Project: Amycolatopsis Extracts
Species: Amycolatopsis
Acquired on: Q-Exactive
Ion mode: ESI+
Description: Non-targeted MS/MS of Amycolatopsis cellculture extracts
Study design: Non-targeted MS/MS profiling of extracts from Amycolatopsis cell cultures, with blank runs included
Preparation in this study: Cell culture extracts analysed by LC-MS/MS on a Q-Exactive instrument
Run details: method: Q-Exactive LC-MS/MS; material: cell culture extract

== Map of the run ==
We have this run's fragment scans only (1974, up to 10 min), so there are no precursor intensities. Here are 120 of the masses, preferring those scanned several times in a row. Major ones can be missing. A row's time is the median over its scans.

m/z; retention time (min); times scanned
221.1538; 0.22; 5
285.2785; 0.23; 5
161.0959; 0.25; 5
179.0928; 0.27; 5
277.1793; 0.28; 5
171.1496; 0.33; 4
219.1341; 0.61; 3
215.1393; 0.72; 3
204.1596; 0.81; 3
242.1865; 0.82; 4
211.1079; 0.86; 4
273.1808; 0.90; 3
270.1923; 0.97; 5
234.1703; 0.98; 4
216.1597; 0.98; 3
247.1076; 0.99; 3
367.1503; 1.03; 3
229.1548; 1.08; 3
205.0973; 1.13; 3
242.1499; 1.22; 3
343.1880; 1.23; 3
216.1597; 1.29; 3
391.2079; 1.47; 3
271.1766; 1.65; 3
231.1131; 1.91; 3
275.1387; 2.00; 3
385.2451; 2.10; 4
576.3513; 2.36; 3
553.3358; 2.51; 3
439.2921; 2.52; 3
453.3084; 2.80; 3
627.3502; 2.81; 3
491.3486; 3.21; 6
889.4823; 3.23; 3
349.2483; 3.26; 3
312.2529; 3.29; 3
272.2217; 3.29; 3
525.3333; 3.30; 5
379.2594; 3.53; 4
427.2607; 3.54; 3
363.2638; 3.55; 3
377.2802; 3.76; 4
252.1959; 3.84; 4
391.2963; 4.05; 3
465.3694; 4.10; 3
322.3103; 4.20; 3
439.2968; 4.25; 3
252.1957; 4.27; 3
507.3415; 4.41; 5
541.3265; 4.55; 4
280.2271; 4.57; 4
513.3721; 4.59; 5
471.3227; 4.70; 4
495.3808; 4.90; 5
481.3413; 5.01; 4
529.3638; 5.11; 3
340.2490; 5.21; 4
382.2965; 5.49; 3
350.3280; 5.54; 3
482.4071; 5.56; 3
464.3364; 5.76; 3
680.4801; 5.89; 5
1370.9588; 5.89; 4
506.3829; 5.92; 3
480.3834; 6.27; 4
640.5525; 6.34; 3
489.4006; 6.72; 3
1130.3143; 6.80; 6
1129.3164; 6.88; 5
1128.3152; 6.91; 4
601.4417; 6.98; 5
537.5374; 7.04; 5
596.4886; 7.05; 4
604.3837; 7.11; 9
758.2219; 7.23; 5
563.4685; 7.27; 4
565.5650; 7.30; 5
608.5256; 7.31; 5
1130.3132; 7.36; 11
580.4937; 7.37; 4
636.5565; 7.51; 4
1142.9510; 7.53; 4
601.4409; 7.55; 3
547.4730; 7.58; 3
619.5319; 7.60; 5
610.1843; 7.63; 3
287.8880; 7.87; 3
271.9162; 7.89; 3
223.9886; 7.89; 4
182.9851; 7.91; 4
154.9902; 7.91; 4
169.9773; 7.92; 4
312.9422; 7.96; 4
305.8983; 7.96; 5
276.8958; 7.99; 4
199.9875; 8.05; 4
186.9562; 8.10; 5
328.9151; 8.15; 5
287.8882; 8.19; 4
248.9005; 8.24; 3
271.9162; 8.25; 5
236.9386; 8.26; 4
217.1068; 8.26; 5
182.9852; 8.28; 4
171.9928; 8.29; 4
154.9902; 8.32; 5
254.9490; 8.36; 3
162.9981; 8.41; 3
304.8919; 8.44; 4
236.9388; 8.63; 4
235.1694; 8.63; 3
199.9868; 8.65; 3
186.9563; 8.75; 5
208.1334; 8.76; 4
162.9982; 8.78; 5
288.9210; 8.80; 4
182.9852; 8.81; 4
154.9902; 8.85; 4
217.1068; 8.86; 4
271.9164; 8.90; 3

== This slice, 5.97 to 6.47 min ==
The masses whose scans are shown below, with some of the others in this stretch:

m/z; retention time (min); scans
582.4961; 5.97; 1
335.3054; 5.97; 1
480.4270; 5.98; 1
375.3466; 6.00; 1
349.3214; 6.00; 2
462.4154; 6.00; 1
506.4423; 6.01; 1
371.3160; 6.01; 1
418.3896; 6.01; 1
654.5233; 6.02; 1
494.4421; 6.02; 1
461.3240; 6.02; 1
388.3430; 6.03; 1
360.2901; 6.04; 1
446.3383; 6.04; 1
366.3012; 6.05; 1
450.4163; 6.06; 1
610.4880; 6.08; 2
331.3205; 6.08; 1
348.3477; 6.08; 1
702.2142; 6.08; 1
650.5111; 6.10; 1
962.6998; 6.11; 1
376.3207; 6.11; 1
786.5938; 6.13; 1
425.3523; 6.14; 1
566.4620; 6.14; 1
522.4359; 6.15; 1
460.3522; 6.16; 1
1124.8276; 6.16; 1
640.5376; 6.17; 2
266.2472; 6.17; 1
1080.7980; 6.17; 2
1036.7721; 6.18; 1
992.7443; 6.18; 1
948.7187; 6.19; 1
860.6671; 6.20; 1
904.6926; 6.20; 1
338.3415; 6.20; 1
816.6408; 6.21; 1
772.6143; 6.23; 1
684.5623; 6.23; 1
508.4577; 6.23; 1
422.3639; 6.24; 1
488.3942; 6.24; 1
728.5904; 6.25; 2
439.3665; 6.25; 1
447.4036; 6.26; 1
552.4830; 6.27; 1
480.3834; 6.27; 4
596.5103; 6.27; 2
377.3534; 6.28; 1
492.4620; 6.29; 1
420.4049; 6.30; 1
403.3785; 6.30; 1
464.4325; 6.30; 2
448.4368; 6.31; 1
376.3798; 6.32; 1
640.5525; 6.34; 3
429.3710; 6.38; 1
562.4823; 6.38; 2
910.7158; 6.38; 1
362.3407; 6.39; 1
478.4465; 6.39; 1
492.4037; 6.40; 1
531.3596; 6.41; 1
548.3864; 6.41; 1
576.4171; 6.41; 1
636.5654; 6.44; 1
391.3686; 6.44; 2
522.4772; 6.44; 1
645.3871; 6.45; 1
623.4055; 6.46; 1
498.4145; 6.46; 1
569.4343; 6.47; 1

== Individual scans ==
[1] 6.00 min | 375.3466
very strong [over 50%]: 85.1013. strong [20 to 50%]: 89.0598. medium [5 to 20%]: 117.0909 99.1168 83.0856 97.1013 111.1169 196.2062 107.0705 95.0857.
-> C22H47O4+; most likely C22H46O4 as [M+H]+. No structure assigned. Confidence 0.93.
Assigned peaks: 83.0856: C6H11+; 85.1013: C6H13+; 95.0857: C7H11+; 97.1013: C7H13+; 99.1168: C7H15+; 107.0705: C4H11O3+; 111.1169: C8H15+; 117.0909: C6H13O2+
Chance of each structure for C22H46O4 [M+H]+: 2-[2-(2-hexadecoxyethoxy)ethoxy]ethanol, CCCCCCCCCCCCCCCCOCCOCCOCCO: 8%; CCCCCCCCCCCCCOCC(C)OCC(C)OCC(C)O (in silico): 5%; none of these: 87%

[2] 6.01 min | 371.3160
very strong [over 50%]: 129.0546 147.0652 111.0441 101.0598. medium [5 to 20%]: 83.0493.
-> Di(2-ethylhexyl) adipate, C22H42O4, [M+H]+, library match (level 2). SMILES CCCCC(CC)COC(=O)CCCCC(=O)OCC(CC)CCCC. Compound class: Lipids and lipid-like molecules > Fatty Acyls.
Assigned peaks: 83.0493: C5H7O+; 101.0598: C5H9O2+; 111.0441: C6H7O2+; 129.0546: C6H9O3+; 147.0652: C6H11O4+

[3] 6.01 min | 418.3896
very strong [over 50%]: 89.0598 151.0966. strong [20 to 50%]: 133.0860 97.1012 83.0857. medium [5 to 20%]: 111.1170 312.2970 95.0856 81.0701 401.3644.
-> C24H52NO4+; most likely C24H48O4 as [M+NH4]+. No structure assigned. Confidence 0.98. Class: Organooxygen compounds.
Assigned peaks: 81.0701: C6H9+; 83.0857: C6H11+; 95.0856: C7H11+; 97.1012: C7H13+; 111.1170: C8H15+; 151.0966: C6H15O4+; 401.3644: C24H49O4+ loss of NH3
Chance of each structure for C24H48O4 [M+NH4]+: 2-[2-[2-[(Z)-octadec-9-enoxy]ethoxy]ethoxy]ethanol, CCCCCCCCC=CCCCCCCCCOCCOCCOCCO: 44%; none of these: 56%

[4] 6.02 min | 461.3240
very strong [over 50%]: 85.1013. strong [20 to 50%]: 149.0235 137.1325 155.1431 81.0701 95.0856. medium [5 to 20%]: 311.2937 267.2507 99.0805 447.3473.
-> By mass alone: 137.1325 C10H17+, 95.0856 C7H11+, 85.1013 C6H13+, 81.0701 C6H9+. No formula scored well. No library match.

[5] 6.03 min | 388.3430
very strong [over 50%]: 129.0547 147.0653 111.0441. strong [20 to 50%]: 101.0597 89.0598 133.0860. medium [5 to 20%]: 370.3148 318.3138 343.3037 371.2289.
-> Comes out with scan 2, and the two masses fit one molecule, C22H42O4, as [M+H]+ there and [M+NH4]+ here. [M+NH4]+ of C22H42O4, probably Di(2-ethylhexyl) adipate, CCCCC(CC)COC(=O)CCCCC(=O)OCC(CC)CCCC. Confidence 0.86. Class: Fatty Acyls. This scan alone may not settle the call.
Assigned peaks: 101.0597: C5H9O2+; 111.0441: C6H7O2+; 129.0547: C6H9O3+; 147.0653: C6H11O4+
Chance of each structure for C22H42O4 [M+NH4]+: Di(2-ethylhexyl) adipate, CCCCC(CC)COC(=O)CCCCC(=O)OCC(CC)CCCC: 86%; none of these: 14%

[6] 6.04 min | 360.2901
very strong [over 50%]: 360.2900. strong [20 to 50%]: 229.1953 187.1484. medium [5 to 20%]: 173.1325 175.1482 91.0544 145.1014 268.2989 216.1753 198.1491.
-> Best ion formula, uncertain: C23H38NO2+. Confidence 0.60.
Assigned peaks: 91.0544: C7H7+; 145.1014: C11H13+; 173.1325: C13H17+; 175.1482: C13H19+; 187.1484: C14H19+; 198.1491: C11H20NO2+; 216.1753: C15H22N+; 229.1953: C17H25+; 360.2900: C23H38NO2+ precursor

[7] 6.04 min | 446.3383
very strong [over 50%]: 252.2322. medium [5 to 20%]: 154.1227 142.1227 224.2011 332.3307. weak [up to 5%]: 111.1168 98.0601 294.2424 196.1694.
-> Ranked ion formulas (unconfirmed): C26H44N3O3+, score 0.78. The first would be C26H43N3O3 as [M+H]+. Assuming C26H44N3O3+: peaks explained: 332.3307 C23H42N+, 252.2322 C16H30NO+, 224.2011 C14H26NO+, 154.1227 C9H16NO+, 142.1227 C8H16NO+. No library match.

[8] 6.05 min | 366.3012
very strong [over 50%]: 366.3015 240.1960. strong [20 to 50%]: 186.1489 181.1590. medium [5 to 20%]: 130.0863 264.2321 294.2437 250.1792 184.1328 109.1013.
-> C22H40NO3+; most likely C22H39NO3 as [M+H]+. No structure assigned. Confidence 0.84.
Assigned peaks: 109.1013: C8H13+; 130.0863: C6H12NO2+; 181.1590: C12H21O+; 184.1328: C10H18NO2+; 186.1489: C10H20NO2+; 240.1960: C14H26NO2+; 250.1792: C15H24NO2+; 264.2321: C17H30NO+; 294.2437: C18H32NO2+ loss of C4H8O; 366.3015: C22H40NO3+ precursor

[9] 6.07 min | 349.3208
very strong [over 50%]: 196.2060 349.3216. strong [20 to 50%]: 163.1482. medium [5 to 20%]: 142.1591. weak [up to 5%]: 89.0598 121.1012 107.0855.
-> C22H41N2O+; most likely C22H40N2O as [M+H]+. No structure assigned. Confidence 0.85.
Assigned peaks: 121.1012: C9H13+; 142.1591: C9H20N+; 163.1482: C12H19+; 196.2060: C13H26N+; 349.3216: C22H41N2O+ precursor

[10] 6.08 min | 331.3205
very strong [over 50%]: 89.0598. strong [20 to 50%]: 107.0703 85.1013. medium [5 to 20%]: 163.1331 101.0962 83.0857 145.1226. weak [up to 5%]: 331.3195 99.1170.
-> Composition C20H43O3+; not identified further. Confidence 0.99. Class: Organooxygen compounds.
Assigned peaks: 83.0857: C6H11+; 85.1013: C6H13+; 101.0962: C6H13O+; 107.0703: C4H11O3+; 145.1226: C8H17O2+; 163.1331: C8H19O3+; 331.3195: C20H43O3+ precursor

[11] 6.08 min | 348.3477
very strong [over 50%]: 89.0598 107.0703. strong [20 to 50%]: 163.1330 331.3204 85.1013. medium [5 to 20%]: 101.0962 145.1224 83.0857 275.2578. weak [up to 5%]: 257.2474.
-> C20H46NO3+; most likely C20H42O3 as [M+NH4]+. No structure assigned. Confidence 0.94. Class: Organooxygen compounds.
Assigned peaks: 83.0857: C6H11+; 85.1013: C6H13+; 101.0962: C6H13O+; 107.0703: C4H11O3+; 145.1224: C8H17O2+; 163.1330: C8H19O3+; 275.2578: C16H35O3+ loss of C4H11N; 331.3204: C20H43O3+ loss of NH3
Chance of each structure for C20H42O3 [M+NH4]+: 1-[2-(2-butoxyethoxy)ethoxy]dodecane, CCCCCCCCCCCCOCCOCCOCCCC: 44%; none of these: 56%

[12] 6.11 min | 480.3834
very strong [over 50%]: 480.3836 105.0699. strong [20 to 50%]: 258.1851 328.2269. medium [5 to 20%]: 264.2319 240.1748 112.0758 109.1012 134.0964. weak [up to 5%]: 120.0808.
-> Best ion formula, uncertain: C32H50NO2+. Confidence 0.81.
Assigned peaks: 105.0699: C8H9+; 109.1012: C8H13+; 112.0758: C6H10NO+; 120.0808: C8H10N+; 134.0964: C9H12N+; 240.1748: C17H22N+; 258.1851: C17H24NO+; 264.2319: C17H30NO+; 328.2269: C21H30NO2+; 480.3836: C32H50NO2+ precursor

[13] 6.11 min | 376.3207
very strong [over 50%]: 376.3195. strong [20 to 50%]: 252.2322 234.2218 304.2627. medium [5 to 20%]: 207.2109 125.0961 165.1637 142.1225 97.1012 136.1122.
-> Best ion formula, uncertain: C24H42NO2+. Confidence 0.81.
Assigned peaks: 97.1012: C7H13+; 125.0961: C8H13O+; 136.1122: C9H14N+; 142.1225: C8H16NO+; 165.1637: C12H21+; 207.2109: C15H27+; 234.2218: C16H28N+; 252.2322: C16H30NO+; 304.2627: C20H34NO+ loss of C4H8O; 376.3195: C24H42NO2+ precursor

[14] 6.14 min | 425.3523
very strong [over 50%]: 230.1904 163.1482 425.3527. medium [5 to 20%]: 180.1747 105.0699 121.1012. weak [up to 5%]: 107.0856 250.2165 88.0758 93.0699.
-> Best ion formula, uncertain: C28H45N2O+. Confidence 0.87.
Assigned peaks: 105.0699: C8H9+; 107.0856: C8H11+; 121.1012: C9H13+; 163.1482: C12H19+; 180.1747: C12H22N+; 230.1904: C16H24N+; 250.2165: C16H28NO+; 425.3527: C28H45N2O+ precursor
Chance of each structure for C28H44N2O [M+H]+: CC=C(C)C(=O)NC1C=C2CCC3C4=CCC(C(C)N(C)C)C4(C)CCC3C2(C)CC1: 17%; C=CC(C#N)=CNC(C)C1CCC2C1(C)CCC1C3(C)CCC(C)(O)CC3CCC12C: 8%; CC1CCC2(OC#N)CCC3(C)C(CCC4C5(C)CCC(=N)C(C)(C)C5CCC43C)C12: 5%; none of these: 70%

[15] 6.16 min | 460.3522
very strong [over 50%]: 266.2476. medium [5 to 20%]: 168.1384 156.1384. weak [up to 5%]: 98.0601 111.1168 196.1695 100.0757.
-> Ranked ion formulas (unconfirmed): C27H46N3O3+, score 0.27. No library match.

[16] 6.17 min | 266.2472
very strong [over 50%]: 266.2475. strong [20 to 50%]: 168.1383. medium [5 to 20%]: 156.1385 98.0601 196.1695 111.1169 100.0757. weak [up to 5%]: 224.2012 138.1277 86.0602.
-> Composition C17H32NO+; not identified further. Confidence 0.94.
Assigned peaks: 86.0602: C4H8NO+; 98.0601: C5H8NO+; 100.0757: C5H10NO+; 111.1169: C8H15+; 138.1277: C9H16N+; 156.1385: C9H18NO+; 168.1383: C10H18NO+ loss of C7H14; 196.1695: C12H22NO+ loss of C5H10; 224.2012: C14H26NO+ loss of C3H6; 266.2475: C17H32NO+ precursor

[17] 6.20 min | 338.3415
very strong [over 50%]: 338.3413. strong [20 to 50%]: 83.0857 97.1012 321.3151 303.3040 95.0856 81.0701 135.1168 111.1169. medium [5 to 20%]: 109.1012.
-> C22H44NO+; most likely C22H43NO as [M+H]+. No structure assigned. Confidence 0.97. Class: Fatty Acyls.
Assigned peaks: 81.0701: C6H9+; 83.0857: C6H11+; 95.0856: C7H11+; 97.1012: C7H13+; 109.1012: C8H13+; 111.1169: C8H15+; 135.1168: C10H15+; 303.3040: C22H39+ loss of H2O + NH3; 321.3151: C22H41O+ loss of NH3; 338.3413: C22H44NO+ precursor

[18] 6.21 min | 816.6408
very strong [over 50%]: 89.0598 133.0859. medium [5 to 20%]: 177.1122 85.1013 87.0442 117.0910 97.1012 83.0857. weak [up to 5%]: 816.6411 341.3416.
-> C42H90NO13+; most likely C42H86O13 as [M+NH4]+. No structure assigned. Confidence 0.97. Class: Organooxygen compounds.
Assigned peaks: 83.0857: C6H11+; 85.1013: C6H13+; 87.0442: C4H7O2+; 89.0598: C4H9O2+; 97.1012: C7H13+; 117.0910: C6H13O2+; 133.0859: C6H13O3+; 177.1122: C8H17O4+; 341.3416: C22H45O2+; 816.6411: C42H90NO13+ precursor

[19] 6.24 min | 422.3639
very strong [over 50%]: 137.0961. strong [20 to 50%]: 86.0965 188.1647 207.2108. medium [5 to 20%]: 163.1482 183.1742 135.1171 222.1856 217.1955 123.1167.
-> Probably FA 20:2 amide of leucine, C26H47NO3, as [M+H]+. Confidence 0.81.
Assigned peaks: 86.0965: C5H12N+; 123.1167: C9H15+; 135.1171: C10H15+; 137.0961: C9H13O+; 163.1482: C12H19+; 183.1742: C12H23O+; 188.1647: C10H22NO2+; 207.2108: C15H27+; 217.1955: C16H25+; 222.1856: C14H24NO+

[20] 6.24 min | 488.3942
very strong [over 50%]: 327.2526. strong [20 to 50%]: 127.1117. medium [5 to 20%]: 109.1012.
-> Best ion formula, uncertain: C27H54NO6+.
Assigned peaks: 109.1012: C8H13+; 127.1117: C8H15O+; 327.2526: C19H35O4+

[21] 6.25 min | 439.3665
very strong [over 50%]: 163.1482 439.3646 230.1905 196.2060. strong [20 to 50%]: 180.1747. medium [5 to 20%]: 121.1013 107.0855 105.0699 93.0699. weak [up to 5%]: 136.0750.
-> By mass alone: 163.1482 C12H19+, 121.1013 C9H13+, 107.0855 C8H11+, 105.0699 C8H9+, 93.0699 C7H9+. Ranked ion formulas (unconfirmed): C29H47N2O+, score 0.11. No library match.

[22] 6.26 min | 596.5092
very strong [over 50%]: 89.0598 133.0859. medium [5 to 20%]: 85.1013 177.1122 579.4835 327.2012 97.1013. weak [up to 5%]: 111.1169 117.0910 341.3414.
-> C32H70NO8+; most likely C32H66O8 as [M+NH4]+. No structure assigned. Confidence 0.97. Class: Organooxygen compounds.
Assigned peaks: 85.1013: C6H13+; 97.1013: C7H13+; 111.1169: C8H15+; 117.0910: C6H13O2+; 327.2012: C14H31O8+; 579.4835: C32H67O8+ loss of NH3
Chance of each structure for C32H66O8 [M+NH4]+: CCCCCCCCCCCCCCCCCCOCCOCCOCCOCCOCCOCCOCCO: 51%; none of these: 49%

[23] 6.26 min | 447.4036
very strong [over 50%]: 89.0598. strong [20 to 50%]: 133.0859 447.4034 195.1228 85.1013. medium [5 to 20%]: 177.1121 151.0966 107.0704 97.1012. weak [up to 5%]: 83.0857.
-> C26H55O5+; most likely C26H54O5 as [M+H]+. No structure assigned. Confidence 0.94.
Assigned peaks: 85.1013: C6H13+; 97.1012: C7H13+; 107.0704: C4H11O3+; 151.0966: C6H15O4+; 195.1228: C8H19O5+; 447.4034: C26H55O5+ precursor
Chance of each structure for C26H54O5 [M+H]+: 2-[2-[2-(2-octadecoxyethoxy)ethoxy]ethoxy]ethanol, CCCCCCCCCCCCCCCCCCOCCOCCOCCOCCO: 49%; none of these: 51%

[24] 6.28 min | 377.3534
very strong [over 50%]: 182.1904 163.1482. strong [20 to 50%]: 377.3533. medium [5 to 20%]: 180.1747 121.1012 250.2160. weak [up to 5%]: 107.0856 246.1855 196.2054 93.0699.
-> Ranked ion formulas (unconfirmed): C24H45N2O+, score 0.83. The first would be C24H44N2O as [M+H]+. Assuming C24H45N2O+: peaks explained: 250.2160 C16H28NO+, 182.1904 C12H24N+, 180.1747 C12H22N+, 163.1482 C12H19+, 121.1012 C9H13+. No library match.

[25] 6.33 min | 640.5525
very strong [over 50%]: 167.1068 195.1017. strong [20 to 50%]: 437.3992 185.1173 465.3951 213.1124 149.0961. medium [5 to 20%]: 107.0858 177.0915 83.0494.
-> C38H74NO6+; most likely C38H70O6 as [M+NH4]+. No structure assigned. Confidence 0.97.
Assigned peaks: 83.0494: C5H7O+; 107.0858: C8H11+; 149.0961: C10H13O+; 167.1068: C10H15O2+; 177.0915: C11H13O2+; 185.1173: C10H17O3+; 195.1017: C11H15O3+; 213.1124: C11H17O4+; 437.3992: C28H53O3+; 465.3951: C29H53O4+

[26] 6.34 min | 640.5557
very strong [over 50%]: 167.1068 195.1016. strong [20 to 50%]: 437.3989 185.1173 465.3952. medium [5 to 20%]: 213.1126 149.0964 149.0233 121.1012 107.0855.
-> C38H74NO6+; most likely C38H70O6 as [M+NH4]+. No structure assigned. Confidence 0.97.
Assigned peaks: 107.0855: C8H11+; 121.1012: C9H13+; 149.0233: C8H5O3+; 149.0964: C10H13O+; 167.1068: C10H15O2+; 185.1173: C10H17O3+; 195.1016: C11H15O3+; 213.1126: C11H17O4+; 437.3989: C28H53O3+; 465.3952: C29H53O4+

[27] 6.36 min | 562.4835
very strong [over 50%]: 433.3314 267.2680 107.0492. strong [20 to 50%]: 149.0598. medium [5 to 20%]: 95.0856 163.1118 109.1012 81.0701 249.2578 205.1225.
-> C35H64NO4+; most likely C35H60O4 as [M+NH4]+. No structure assigned. Confidence 0.99.
Assigned peaks: 81.0701: C6H9+; 95.0856: C7H11+; 107.0492: C7H7O+; 109.1012: C8H13+; 149.0598: C9H9O2+; 163.1118: C11H15O+; 205.1225: C13H17O2+; 249.2578: C18H33+; 267.2680: C18H35O+; 433.3314: C27H45O4+
Chance of each structure for C35H60O4 [M+NH4]+: 3-(3,5-ditert-butyl-4-hydroxyphenyl)propanoyl octadecanoate, CCCCCCCCCCCCCCCCCC(=O)OC(=O)CCc1cc(C(C)(C)C)c(O)c(C(C)(C)C)c1: 10%; none of these: 90%

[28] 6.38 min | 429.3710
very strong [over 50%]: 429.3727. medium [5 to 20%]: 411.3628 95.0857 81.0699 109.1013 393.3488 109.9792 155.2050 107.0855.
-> Best ion formula, uncertain: C29H49O2+. Confidence 0.52.
Assigned peaks: 81.0699: C6H9+; 95.0857: C7H11+; 107.0855: C8H11+; 109.1013: C8H13+; 411.3628: C29H47O+ loss of H2O; 429.3727: C29H49O2+ precursor

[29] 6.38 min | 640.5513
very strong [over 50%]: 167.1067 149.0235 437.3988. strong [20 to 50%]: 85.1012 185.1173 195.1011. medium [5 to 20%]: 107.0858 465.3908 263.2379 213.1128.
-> C38H74NO6+; most likely C38H70O6 as [M+NH4]+. No structure assigned. Confidence 0.93.
Assigned peaks: 85.1012: C6H13+; 107.0858: C8H11+; 149.0235: C8H5O3+; 167.1067: C10H15O2+; 185.1173: C10H17O3+; 195.1011: C11H15O3+; 213.1128: C11H17O4+; 263.2379: C18H31O+; 437.3988: C28H53O3+

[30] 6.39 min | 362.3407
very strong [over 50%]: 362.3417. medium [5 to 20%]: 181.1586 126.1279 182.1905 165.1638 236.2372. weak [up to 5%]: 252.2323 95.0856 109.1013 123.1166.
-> C24H44NO+; most likely C24H43NO as [M+H]+. No structure assigned. Confidence 0.91.
Assigned peaks: 95.0856: C7H11+; 109.1013: C8H13+; 123.1166: C9H15+; 126.1279: C8H16N+; 165.1638: C12H21+; 181.1586: C12H21O+; 182.1905: C12H24N+; 236.2372: C16H30N+; 252.2323: C16H30NO+; 362.3417: C24H44NO+ precursor

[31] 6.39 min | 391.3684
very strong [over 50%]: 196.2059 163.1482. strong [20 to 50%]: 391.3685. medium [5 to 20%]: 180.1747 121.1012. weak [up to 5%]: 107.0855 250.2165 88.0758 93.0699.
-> C25H47N2O+; most likely C25H46N2O as [M+H]+. No structure assigned. Confidence 0.90.
Assigned peaks: 107.0855: C8H11+; 121.1012: C9H13+; 163.1482: C12H19+; 180.1747: C12H22N+; 196.2059: C13H26N+; 250.2165: C16H28NO+; 391.3685: C25H47N2O+ precursor

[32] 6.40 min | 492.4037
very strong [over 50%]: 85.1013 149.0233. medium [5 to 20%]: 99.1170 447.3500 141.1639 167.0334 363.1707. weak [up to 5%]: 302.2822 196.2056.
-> C30H54NO4+; most likely C30H50O4 as [M+NH4]+. No structure assigned. Confidence 0.93. Class: Benzene and substituted derivatives.
Assigned peaks: 85.1013: C6H13+; 99.1170: C7H15+; 141.1639: C10H21+; 149.0233: C8H5O3+; 167.0334: C8H7O4+
Chance of each structure for C30H50O4 [M+NH4]+: Diundecyl phthalate, CCCCCCCCCCCOC(=O)c1ccccc1C(=O)OCCCCCCCCCCC: 4%; bis(9-methyldecyl) benzene-1,4-dicarboxylate, CC(C)CCCCCCCCOC(=O)c1ccc(C(=O)OCCCCCCCCC(C)C)cc1: 3%; CCCCCCCCCCCCOC(=O)c1ccc(C(=O)OCCCCCCCCCC)cc1 (in silico): 3%; none of these: 90%

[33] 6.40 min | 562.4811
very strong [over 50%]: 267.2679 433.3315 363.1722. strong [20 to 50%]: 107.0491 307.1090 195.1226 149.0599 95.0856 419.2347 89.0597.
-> C35H64NO4+; most likely C35H60O4 as [M+NH4]+. No structure assigned. Confidence 0.93.
Assigned peaks: 95.0856: C7H11+; 107.0491: C7H7O+; 149.0599: C9H9O2+; 267.2679: C18H35O+; 433.3315: C27H45O4+
Chance of each structure for C35H60O4 [M+NH4]+: 3-(3,5-ditert-butyl-4-hydroxyphenyl)propanoyl octadecanoate, CCCCCCCCCCCCCCCCCC(=O)OC(=O)CCc1cc(C(C)(C)C)c(O)c(C(C)(C)C)c1: 10%; none of these: 90%

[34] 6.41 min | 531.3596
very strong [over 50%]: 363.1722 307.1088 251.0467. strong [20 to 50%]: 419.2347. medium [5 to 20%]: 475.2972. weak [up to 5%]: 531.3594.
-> C32H52O4P+; most likely C32H51O4P as [M+H]+. No structure assigned. Confidence 0.97. Class: Organic phosphoric acids and derivatives.
Assigned peaks: 251.0467: C12H12O4P+; 307.1088: C16H20O4P+; 363.1722: C20H28O4P+; 419.2347: C24H36O4P+; 475.2972: C28H44O4P+ loss of C4H8; 531.3594: C32H52O4P+ precursor
Chance of each structure for C32H51O4P [M+H]+: CCCCOP(=O)(Oc1ccc(C(C)(C)C)cc1C(C)(C)C)Oc1ccc(C(C)(C)C)cc1C(C)(C)C (in silico): 16%; none of these: 84%

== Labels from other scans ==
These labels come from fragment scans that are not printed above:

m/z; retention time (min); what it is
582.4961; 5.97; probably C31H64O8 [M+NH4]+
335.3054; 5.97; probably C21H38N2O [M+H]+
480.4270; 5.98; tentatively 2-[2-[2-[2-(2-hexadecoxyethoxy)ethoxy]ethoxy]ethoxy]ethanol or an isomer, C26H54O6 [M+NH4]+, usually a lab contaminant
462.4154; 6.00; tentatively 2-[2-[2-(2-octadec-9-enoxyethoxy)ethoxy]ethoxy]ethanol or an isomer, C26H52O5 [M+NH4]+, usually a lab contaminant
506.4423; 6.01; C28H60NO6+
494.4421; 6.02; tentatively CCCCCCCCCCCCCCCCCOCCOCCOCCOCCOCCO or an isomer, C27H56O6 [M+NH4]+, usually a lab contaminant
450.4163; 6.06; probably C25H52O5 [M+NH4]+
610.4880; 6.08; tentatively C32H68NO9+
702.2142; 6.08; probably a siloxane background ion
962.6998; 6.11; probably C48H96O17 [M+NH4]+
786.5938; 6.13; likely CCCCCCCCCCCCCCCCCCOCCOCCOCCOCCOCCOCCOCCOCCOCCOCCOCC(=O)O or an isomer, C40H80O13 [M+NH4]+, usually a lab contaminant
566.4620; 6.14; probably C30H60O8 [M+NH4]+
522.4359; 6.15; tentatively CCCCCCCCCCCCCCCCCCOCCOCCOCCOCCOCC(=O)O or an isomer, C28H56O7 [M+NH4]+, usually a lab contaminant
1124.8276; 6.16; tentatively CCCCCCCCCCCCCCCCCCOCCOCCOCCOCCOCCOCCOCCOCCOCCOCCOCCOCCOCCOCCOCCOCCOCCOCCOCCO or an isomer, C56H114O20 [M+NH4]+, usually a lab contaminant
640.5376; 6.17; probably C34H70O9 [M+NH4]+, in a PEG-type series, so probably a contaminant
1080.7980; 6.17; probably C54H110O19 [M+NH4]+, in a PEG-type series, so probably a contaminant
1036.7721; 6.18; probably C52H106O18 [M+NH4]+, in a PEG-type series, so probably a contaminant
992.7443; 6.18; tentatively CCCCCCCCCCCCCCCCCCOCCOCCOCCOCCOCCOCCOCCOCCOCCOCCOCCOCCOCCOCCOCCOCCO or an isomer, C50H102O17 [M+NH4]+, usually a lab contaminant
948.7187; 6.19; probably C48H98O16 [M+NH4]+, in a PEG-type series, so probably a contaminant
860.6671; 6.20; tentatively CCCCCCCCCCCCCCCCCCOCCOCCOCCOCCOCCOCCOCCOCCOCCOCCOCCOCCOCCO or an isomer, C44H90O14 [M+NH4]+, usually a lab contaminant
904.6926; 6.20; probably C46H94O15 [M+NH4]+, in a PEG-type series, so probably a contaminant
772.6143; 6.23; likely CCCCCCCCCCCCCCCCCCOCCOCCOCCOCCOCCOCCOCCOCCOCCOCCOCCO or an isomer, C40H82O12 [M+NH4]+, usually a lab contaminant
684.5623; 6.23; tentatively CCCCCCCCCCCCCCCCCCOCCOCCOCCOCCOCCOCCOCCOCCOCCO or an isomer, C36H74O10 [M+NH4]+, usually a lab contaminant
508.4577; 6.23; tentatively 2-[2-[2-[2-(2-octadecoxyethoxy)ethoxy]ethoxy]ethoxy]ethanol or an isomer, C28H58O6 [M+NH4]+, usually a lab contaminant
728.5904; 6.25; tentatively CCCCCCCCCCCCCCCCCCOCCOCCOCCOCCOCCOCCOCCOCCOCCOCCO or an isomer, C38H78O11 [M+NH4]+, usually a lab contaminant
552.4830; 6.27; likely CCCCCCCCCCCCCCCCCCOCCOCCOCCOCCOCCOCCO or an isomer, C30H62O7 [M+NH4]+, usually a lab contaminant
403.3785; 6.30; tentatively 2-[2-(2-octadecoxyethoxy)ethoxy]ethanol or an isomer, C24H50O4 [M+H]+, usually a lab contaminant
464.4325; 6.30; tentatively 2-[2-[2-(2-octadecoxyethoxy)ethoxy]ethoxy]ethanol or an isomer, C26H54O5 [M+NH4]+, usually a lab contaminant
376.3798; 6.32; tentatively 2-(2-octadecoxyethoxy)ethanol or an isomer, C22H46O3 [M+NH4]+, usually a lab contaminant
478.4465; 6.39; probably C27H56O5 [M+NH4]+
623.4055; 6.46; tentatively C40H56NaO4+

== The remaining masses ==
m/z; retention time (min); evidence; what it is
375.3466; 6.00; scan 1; probably C22H46O4 [M+H]+
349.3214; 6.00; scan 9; probably C22H40N2O [M+H]+
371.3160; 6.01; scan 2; putatively Di(2-ethylhexyl) adipate, C22H42O4 [M+H]+, usually a lab contaminant
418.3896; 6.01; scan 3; probably C24H48O4 [M+NH4]+
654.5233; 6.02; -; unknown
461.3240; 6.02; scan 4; unknown
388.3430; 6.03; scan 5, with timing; probably [M+NH4]+ of the molecule that gives 371.3160 (putatively Di(2-ethylhexyl) adipate), usually a lab contaminant
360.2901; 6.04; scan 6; tentatively C23H38NO2+
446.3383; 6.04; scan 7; unknown
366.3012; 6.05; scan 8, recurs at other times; probably C22H39NO3 [M+H]+ (perhaps background, or a peak's tail)
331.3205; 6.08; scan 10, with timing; probably [M+H]+ of the molecule that gives 348.3477 (C20H42O3)
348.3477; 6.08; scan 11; probably C20H42O3 [M+NH4]+
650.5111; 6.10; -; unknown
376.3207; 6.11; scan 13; tentatively C24H42NO2+
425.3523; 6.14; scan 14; tentatively C28H45N2O+
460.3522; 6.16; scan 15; unknown
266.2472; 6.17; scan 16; C17H32NO+
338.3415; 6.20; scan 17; probably C22H43NO [M+H]+
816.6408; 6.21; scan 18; probably C42H86O13 [M+NH4]+, in a PEG-type series, so probably a contaminant
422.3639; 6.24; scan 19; likely FA 20:2 amide of leucine, C26H47NO3 [M+H]+
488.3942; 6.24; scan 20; tentatively C27H54NO6+
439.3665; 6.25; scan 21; unknown
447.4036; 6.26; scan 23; probably C26H54O5 [M+H]+
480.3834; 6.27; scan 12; tentatively C32H50NO2+
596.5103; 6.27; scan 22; probably C32H66O8 [M+NH4]+, in a PEG-type series, so probably a contaminant
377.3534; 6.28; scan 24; unknown
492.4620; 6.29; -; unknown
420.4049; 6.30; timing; probably [M+NH4]+ of the molecule that gives 403.3785 (tentatively 2-[2-(2-octadecoxyethoxy)ethoxy]ethanol or an isomer), usually a lab contaminant
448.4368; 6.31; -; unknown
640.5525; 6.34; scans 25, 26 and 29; probably C38H70O6 [M+NH4]+
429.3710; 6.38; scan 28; tentatively C29H49O2+
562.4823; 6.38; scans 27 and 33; probably C35H60O4 [M+NH4]+
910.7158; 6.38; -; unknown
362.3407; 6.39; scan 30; probably C24H43NO [M+H]+
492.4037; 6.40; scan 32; probably C30H50O4 [M+NH4]+
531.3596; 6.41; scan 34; probably C32H51O4P [M+H]+
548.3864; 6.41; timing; probably [M+NH4]+ of the molecule that gives 531.3596 (C32H51O4P)
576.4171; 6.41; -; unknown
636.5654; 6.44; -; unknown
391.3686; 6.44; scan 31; probably C25H46N2O [M+H]+
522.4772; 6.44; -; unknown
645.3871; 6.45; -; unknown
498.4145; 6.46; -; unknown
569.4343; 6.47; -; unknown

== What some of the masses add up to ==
- At 6.01 min, 2 masses probably come from one molecule, putatively Di(2-ethylhexyl) adipate (C22H42O4), usually a lab contaminant: 371.3160 [M+H]+ and 388.3430 [M+NH4]+.
- At 6.08 min, 2 masses probably come from one molecule, C20H42O3: 348.3477 [M+NH4]+ and 331.3205 [M+H]+.
- At 6.30 min, 2 masses probably come from one molecule, tentatively 2-[2-(2-octadecoxyethoxy)ethoxy]ethanol or an isomer (C24H50O4), usually a lab contaminant: 403.3785 [M+H]+ and 420.4049 [M+NH4]+.
- At 6.41 min, 2 masses probably come from one molecule, C32H51O4P: 531.3596 [M+H]+ and 548.3864 [M+NH4]+.